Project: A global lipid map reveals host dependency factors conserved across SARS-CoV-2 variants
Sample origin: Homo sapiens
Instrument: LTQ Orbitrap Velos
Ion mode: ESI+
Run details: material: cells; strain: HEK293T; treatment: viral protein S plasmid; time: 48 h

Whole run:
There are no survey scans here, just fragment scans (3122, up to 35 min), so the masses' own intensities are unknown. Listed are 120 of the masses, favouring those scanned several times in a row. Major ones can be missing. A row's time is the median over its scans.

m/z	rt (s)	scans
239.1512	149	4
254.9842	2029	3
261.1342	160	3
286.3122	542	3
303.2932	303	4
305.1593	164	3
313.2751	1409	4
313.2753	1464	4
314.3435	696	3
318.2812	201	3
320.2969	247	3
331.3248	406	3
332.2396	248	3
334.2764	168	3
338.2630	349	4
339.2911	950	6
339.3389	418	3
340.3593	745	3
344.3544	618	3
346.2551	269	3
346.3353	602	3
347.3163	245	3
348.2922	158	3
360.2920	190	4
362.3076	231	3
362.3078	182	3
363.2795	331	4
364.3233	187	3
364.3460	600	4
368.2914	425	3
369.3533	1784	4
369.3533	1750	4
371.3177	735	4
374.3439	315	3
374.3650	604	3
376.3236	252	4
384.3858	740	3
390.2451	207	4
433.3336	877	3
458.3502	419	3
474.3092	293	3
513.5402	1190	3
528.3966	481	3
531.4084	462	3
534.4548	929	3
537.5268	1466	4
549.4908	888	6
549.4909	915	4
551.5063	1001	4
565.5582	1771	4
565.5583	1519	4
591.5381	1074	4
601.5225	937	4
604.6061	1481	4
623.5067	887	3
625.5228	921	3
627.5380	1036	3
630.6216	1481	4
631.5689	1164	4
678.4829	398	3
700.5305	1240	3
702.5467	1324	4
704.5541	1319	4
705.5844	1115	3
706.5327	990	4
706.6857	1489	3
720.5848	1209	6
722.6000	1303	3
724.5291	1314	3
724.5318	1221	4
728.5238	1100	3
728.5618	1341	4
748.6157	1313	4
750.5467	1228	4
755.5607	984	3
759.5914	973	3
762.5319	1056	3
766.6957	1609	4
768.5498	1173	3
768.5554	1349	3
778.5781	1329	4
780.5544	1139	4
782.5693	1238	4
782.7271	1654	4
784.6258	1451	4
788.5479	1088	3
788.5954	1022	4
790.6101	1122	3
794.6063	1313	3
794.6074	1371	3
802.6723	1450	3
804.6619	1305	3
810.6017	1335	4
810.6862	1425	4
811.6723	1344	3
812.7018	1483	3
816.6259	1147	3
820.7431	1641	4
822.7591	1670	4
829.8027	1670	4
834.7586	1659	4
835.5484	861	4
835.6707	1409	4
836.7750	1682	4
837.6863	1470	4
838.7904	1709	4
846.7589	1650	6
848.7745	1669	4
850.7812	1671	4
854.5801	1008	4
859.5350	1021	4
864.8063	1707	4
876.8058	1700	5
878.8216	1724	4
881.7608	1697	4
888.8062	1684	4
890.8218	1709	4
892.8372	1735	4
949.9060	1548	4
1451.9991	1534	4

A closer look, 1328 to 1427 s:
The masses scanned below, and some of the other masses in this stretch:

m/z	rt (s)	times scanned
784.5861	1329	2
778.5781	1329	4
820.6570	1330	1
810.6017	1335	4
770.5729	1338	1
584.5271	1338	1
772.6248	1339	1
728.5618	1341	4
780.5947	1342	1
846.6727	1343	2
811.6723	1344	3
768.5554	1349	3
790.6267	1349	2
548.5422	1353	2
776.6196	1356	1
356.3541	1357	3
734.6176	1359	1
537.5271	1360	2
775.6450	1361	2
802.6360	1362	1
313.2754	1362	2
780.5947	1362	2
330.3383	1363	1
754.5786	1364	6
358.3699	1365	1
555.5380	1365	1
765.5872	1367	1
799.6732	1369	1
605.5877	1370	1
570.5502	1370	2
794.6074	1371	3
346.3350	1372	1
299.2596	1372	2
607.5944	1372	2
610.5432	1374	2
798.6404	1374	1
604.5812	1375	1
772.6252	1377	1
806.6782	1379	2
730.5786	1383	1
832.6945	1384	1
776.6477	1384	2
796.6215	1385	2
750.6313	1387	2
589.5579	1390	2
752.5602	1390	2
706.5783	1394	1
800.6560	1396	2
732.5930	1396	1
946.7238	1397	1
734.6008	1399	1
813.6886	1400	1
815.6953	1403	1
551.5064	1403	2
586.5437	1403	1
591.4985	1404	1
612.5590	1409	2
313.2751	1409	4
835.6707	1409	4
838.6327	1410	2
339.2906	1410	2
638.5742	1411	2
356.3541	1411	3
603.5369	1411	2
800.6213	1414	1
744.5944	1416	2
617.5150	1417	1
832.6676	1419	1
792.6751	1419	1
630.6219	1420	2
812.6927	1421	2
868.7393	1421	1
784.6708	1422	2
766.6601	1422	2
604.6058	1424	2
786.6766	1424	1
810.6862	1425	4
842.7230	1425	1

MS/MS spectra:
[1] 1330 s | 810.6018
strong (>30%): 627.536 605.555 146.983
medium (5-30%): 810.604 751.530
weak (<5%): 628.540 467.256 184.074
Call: Ion formula C44H86NNaO8P+; adduct and structure open. This scan alone may not settle the call.
Peak assignments: 810.604: C44H86NNaO8P+ precursor; 751.530: C41H77NaO8P+; 605.555: C39H73O4+; 146.983: C2H5NaO4P+

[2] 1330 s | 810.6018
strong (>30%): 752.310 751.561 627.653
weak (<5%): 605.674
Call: Ion formula C44H86NNaO8P+; adduct and structure open. This scan alone may not settle the call.

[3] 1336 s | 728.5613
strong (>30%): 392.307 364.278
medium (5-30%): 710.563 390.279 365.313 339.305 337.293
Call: Tentative composition C41H79NO7P+.
Peak assignments: 390.279: C20H41NO4P+; 339.305: C25H39+

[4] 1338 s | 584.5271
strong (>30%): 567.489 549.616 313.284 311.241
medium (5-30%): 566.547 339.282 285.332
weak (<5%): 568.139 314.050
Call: Tentative composition C35H70NO5+. This scan alone may not settle the call. Much of the strong signal is not assigned to this ion.

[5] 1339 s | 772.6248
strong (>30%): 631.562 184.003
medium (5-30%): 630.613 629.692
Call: Tentative composition C44H87NO7P+. This scan alone may not settle the call.

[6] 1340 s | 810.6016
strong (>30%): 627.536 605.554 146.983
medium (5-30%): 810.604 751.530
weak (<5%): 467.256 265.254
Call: Tentative composition C44H86NNaO8P+. This scan alone may not settle the call.
Peak assignments: 810.604: C44H86NNaO8P+ precursor; 751.530: C41H77NaO8P+; 605.554: C39H73O4+; 467.256: C23H41NaO6P+; 146.983: C2H5NaO4P+

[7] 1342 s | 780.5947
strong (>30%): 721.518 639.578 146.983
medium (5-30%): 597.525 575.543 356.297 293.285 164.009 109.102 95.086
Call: Ion formula C45H83NO7P+; adduct and structure open.

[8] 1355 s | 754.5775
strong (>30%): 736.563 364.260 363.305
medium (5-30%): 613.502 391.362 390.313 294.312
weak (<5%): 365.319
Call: Ion formula C43H81NO7P+; adduct and structure open. This scan alone may not settle the call.

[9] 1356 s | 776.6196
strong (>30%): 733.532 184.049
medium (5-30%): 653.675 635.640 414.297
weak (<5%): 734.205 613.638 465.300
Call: Tentative composition C43H87NO8P+. This scan alone may not settle the call.

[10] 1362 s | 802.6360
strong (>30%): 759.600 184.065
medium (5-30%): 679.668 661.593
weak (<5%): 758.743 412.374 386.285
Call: Tentative composition C45H89NO8P+. Likely class: Glycerophospholipids.
Peak assignments: 661.593: C39H82O5P+

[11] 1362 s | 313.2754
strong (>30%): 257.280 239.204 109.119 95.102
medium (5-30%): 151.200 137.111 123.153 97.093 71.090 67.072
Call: Ion formula C19H37O3+; adduct and structure open. This scan alone may not settle the call. Much of the strong signal is not assigned to this ion.

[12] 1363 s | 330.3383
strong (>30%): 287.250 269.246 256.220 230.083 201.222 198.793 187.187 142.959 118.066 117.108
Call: Tentative composition C20H44NO2+. Much of the strong signal is not assigned to this ion.

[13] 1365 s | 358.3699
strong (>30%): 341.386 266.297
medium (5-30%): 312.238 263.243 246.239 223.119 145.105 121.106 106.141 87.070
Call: Tentative composition C22H48NO2+.

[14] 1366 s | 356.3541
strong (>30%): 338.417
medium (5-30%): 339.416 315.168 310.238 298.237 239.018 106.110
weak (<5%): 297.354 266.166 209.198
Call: Ion formula C22H46NO2+; adduct and structure open. Much of the strong signal is not assigned to this ion.

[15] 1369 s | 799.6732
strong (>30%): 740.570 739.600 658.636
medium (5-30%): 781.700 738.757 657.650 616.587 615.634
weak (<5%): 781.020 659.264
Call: Tentative composition C46H92N2O6P+. This scan alone may not settle the call.

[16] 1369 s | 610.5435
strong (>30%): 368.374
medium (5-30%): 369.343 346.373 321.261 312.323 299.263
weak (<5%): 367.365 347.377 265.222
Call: Tentative composition C37H72NO5+. This scan alone may not settle the call.

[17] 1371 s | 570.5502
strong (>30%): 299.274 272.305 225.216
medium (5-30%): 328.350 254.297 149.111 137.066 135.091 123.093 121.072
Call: Tentative composition C35H72NO4+. This scan alone may not settle the call. Much of the strong signal is not assigned to this ion.

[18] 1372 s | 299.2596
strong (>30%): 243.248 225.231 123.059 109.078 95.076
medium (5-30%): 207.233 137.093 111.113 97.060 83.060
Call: Ion formula C18H35O3+; adduct and structure open. This scan alone may not settle the call. Much of the strong signal is not assigned to this ion.

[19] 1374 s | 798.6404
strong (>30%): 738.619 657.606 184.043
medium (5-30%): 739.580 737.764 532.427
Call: Ion formula C46H89NO7P+; adduct and structure open. This scan alone may not settle the call.

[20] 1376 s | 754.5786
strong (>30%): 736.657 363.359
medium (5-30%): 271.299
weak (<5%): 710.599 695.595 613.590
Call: Ion formula C43H81NO7P+; adduct and structure open. This scan alone may not settle the call.

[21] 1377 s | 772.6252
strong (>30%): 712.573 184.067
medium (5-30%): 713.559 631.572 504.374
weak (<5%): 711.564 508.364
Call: Likely the lipid PC O-36:2 (C44H86NO7P, [M+H]+). This scan alone may not settle the call.

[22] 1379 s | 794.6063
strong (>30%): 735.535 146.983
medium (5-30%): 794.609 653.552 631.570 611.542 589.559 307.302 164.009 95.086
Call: Tentatively the lipid PC O-36:2 (C44H86NO7P, [M+Na]+).
Peak assignments: 794.609: C44H86NNaO7P+ precursor; 735.535: C41H77NaO7P+; 631.570: C41H75O4+; 589.559: C39H73O3+; 307.302: C21H39O+; 164.009: C2H8NNaO4P+; 146.983: C2H5NaO4P+; 95.086: C7H11+

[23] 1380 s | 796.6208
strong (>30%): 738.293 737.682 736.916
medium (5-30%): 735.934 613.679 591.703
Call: Tentative composition C44H88NNaO7P+. This scan alone may not settle the call. Much of the strong signal is not assigned to this ion.

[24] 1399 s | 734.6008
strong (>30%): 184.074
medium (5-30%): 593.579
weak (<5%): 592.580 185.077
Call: Tentative composition C41H83NO7P+. The selected precursor is its M+2 isotope peak.

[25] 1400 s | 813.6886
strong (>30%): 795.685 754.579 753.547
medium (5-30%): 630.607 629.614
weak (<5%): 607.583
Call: Tentative composition C47H94N2O6P+. This scan alone may not settle the call. Much of the strong signal is not assigned to this ion.

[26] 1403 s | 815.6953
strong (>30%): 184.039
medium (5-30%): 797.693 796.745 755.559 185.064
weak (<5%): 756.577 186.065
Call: Tentative composition C47H94N2O6P+. The selected precursor is its M+2 isotope peak.

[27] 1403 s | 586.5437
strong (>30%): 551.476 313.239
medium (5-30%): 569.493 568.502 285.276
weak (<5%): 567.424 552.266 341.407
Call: Tentative composition C35H72NO5+. Much of the strong signal is not assigned to this ion.

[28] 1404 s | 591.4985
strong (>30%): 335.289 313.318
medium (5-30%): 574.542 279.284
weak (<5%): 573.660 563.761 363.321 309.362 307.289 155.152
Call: Tentative composition C35H68NaO5+. Another ion of the same compound would help confirm this.

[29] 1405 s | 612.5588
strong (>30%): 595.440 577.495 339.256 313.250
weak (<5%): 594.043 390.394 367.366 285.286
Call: Ion formula C37H74NO5+; adduct and structure open. This scan alone may not settle the call. Much of the strong signal is not assigned to this ion.

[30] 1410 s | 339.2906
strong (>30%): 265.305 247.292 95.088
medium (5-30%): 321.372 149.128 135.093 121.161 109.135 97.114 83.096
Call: Ion formula C21H39O3+; adduct and structure open. This scan alone may not settle the call. Much of the strong signal is not assigned to this ion.

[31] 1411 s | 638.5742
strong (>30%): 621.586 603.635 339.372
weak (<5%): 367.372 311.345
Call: Reads as inorganic or metal-containing ion.

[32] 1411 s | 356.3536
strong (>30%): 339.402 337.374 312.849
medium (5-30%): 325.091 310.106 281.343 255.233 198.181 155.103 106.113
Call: Tentative composition C22H46NO2+. Much of the strong signal is not assigned to this ion.

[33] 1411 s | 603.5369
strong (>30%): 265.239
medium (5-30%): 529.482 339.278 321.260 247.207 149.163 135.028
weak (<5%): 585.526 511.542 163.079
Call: Tentative composition C39H71O4+. Much of the strong signal is not assigned to this ion.

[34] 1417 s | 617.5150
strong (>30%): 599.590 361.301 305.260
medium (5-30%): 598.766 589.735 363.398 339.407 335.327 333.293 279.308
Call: Tentative composition C37H70NaO5+. Another ion of the same compound would help confirm this.

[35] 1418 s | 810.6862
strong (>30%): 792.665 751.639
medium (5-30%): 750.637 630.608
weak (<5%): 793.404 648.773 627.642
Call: Tentative composition C48H92NO8+. This scan alone may not settle the call.

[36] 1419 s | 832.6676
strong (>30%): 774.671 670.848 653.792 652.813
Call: Tentative composition C48H91NNaO8+. Another ion of the same compound would help confirm this.

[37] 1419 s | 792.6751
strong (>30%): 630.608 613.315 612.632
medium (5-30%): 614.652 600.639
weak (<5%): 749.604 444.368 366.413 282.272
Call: Tentatively the lipid HexCer 42:2;O2 (C48H91NO8, [M+H-H2O]+). This scan alone may not settle the call.
Peak assignments: 630.608: C38H80NO5+; 612.632: C39H82NO3+

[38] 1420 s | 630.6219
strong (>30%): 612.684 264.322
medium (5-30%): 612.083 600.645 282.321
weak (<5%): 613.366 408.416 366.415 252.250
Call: Ion formula C42H80NO2+; adduct and structure open. This scan alone may not settle the call. Much of the strong signal is not assigned to this ion.

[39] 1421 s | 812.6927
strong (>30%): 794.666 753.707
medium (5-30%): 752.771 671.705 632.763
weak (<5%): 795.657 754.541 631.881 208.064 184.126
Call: Tentative composition C48H92NO8+. The selected precursor is its M+2 isotope peak.

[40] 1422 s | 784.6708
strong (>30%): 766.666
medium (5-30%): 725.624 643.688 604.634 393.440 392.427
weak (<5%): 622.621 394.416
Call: Tentative composition C46H90NO8+.

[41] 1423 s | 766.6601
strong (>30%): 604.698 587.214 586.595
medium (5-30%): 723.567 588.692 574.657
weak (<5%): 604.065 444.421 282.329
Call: Ion formula C46H88NO7+; adduct and structure open. This scan alone may not settle the call. Much of the strong signal is not assigned to this ion.

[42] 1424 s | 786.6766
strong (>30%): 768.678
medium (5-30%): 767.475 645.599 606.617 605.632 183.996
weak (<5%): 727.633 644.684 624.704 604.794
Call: Tentative composition C46H90NO8+. The selected precursor is its M+2 isotope peak.

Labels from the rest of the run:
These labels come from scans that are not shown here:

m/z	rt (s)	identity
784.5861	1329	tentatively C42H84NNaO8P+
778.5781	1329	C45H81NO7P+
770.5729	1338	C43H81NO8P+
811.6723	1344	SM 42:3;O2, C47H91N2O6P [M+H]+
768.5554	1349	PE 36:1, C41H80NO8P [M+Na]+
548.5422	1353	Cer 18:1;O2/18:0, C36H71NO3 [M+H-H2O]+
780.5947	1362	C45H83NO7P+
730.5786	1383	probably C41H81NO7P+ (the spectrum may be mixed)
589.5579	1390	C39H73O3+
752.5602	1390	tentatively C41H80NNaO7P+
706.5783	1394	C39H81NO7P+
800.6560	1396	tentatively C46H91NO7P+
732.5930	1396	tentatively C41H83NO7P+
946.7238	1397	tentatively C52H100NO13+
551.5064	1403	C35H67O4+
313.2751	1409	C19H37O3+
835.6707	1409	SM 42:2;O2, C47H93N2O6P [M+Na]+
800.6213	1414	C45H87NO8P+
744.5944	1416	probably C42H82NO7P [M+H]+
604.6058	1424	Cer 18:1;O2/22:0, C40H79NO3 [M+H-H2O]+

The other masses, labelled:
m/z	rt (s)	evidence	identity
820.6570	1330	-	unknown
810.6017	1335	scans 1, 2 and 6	probably C44H86NNaO8P+
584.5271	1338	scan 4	tentatively C35H70NO5+ (the spectrum may be mixed)
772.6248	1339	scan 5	tentatively C44H87NO7P+
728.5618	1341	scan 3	tentatively C41H79NO7P+
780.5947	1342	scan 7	probably C45H83NO7P+
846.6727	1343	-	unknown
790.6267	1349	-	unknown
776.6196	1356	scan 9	tentatively C43H87NO8P+
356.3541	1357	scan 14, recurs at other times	probably C22H46NO2+ (the spectrum may be mixed) (perhaps background, or a peak's tail)
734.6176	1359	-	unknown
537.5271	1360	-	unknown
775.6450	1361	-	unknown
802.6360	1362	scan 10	tentatively C45H89NO8P+
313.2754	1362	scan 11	probably C19H37O3+ (the spectrum may be mixed)
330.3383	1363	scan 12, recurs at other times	tentatively C20H44NO2+ (the spectrum may be mixed) (perhaps background, or a peak's tail)
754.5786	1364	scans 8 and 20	probably C43H81NO7P+
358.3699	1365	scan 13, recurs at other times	tentatively C22H48NO2+ (perhaps background, or a peak's tail)
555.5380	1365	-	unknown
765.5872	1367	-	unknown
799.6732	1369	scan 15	tentatively C46H92N2O6P+
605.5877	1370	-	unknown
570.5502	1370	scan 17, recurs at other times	tentatively C35H72NO4+ (the spectrum may be mixed) (perhaps background, or a peak's tail)
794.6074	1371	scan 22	tentatively PC O-36:2, C44H86NO7P [M+Na]+
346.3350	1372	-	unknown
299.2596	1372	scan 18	probably C18H35O3+ (the spectrum may be mixed)
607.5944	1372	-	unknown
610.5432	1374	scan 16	tentatively C37H72NO5+
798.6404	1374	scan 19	probably C46H89NO7P+
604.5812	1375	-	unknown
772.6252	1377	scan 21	likely PC O-36:2, C44H86NO7P [M+H]+
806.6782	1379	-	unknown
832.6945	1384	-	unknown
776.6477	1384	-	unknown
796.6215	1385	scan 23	tentatively C44H88NNaO7P+ (the spectrum may be mixed)
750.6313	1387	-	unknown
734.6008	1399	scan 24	perhaps an isotope peak of C41H83NO7P+
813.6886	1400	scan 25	tentatively C47H94N2O6P+ (the spectrum may be mixed)
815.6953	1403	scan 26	perhaps an isotope peak of C47H94N2O6P+
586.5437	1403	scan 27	tentatively C35H72NO5+ (the spectrum may be mixed)
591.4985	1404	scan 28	tentatively C35H68NaO5+
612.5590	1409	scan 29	probably C37H74NO5+ (the spectrum may be mixed)
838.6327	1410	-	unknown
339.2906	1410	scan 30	probably C21H39O3+ (the spectrum may be mixed)
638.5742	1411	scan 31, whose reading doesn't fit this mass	unknown
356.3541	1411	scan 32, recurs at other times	tentatively C22H46NO2+ (the spectrum may be mixed) (perhaps background, or a peak's tail)
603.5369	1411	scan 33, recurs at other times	tentatively C39H71O4+ (the spectrum may be mixed) (perhaps background, or a peak's tail)
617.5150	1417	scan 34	tentatively C37H70NaO5+
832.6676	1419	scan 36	tentatively C48H91NNaO8+
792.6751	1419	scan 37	tentatively HexCer 42:2;O2, C48H91NO8 [M+H-H2O]+
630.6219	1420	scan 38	probably C42H80NO2+ (the spectrum may be mixed)
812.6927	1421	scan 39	perhaps an isotope peak of C48H92NO8+
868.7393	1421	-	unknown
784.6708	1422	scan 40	tentatively C46H90NO8+
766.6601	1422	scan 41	probably C46H88NO7+ (the spectrum may be mixed)
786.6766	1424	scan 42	perhaps an isotope peak of C46H90NO8+
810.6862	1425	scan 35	tentatively C48H92NO8+
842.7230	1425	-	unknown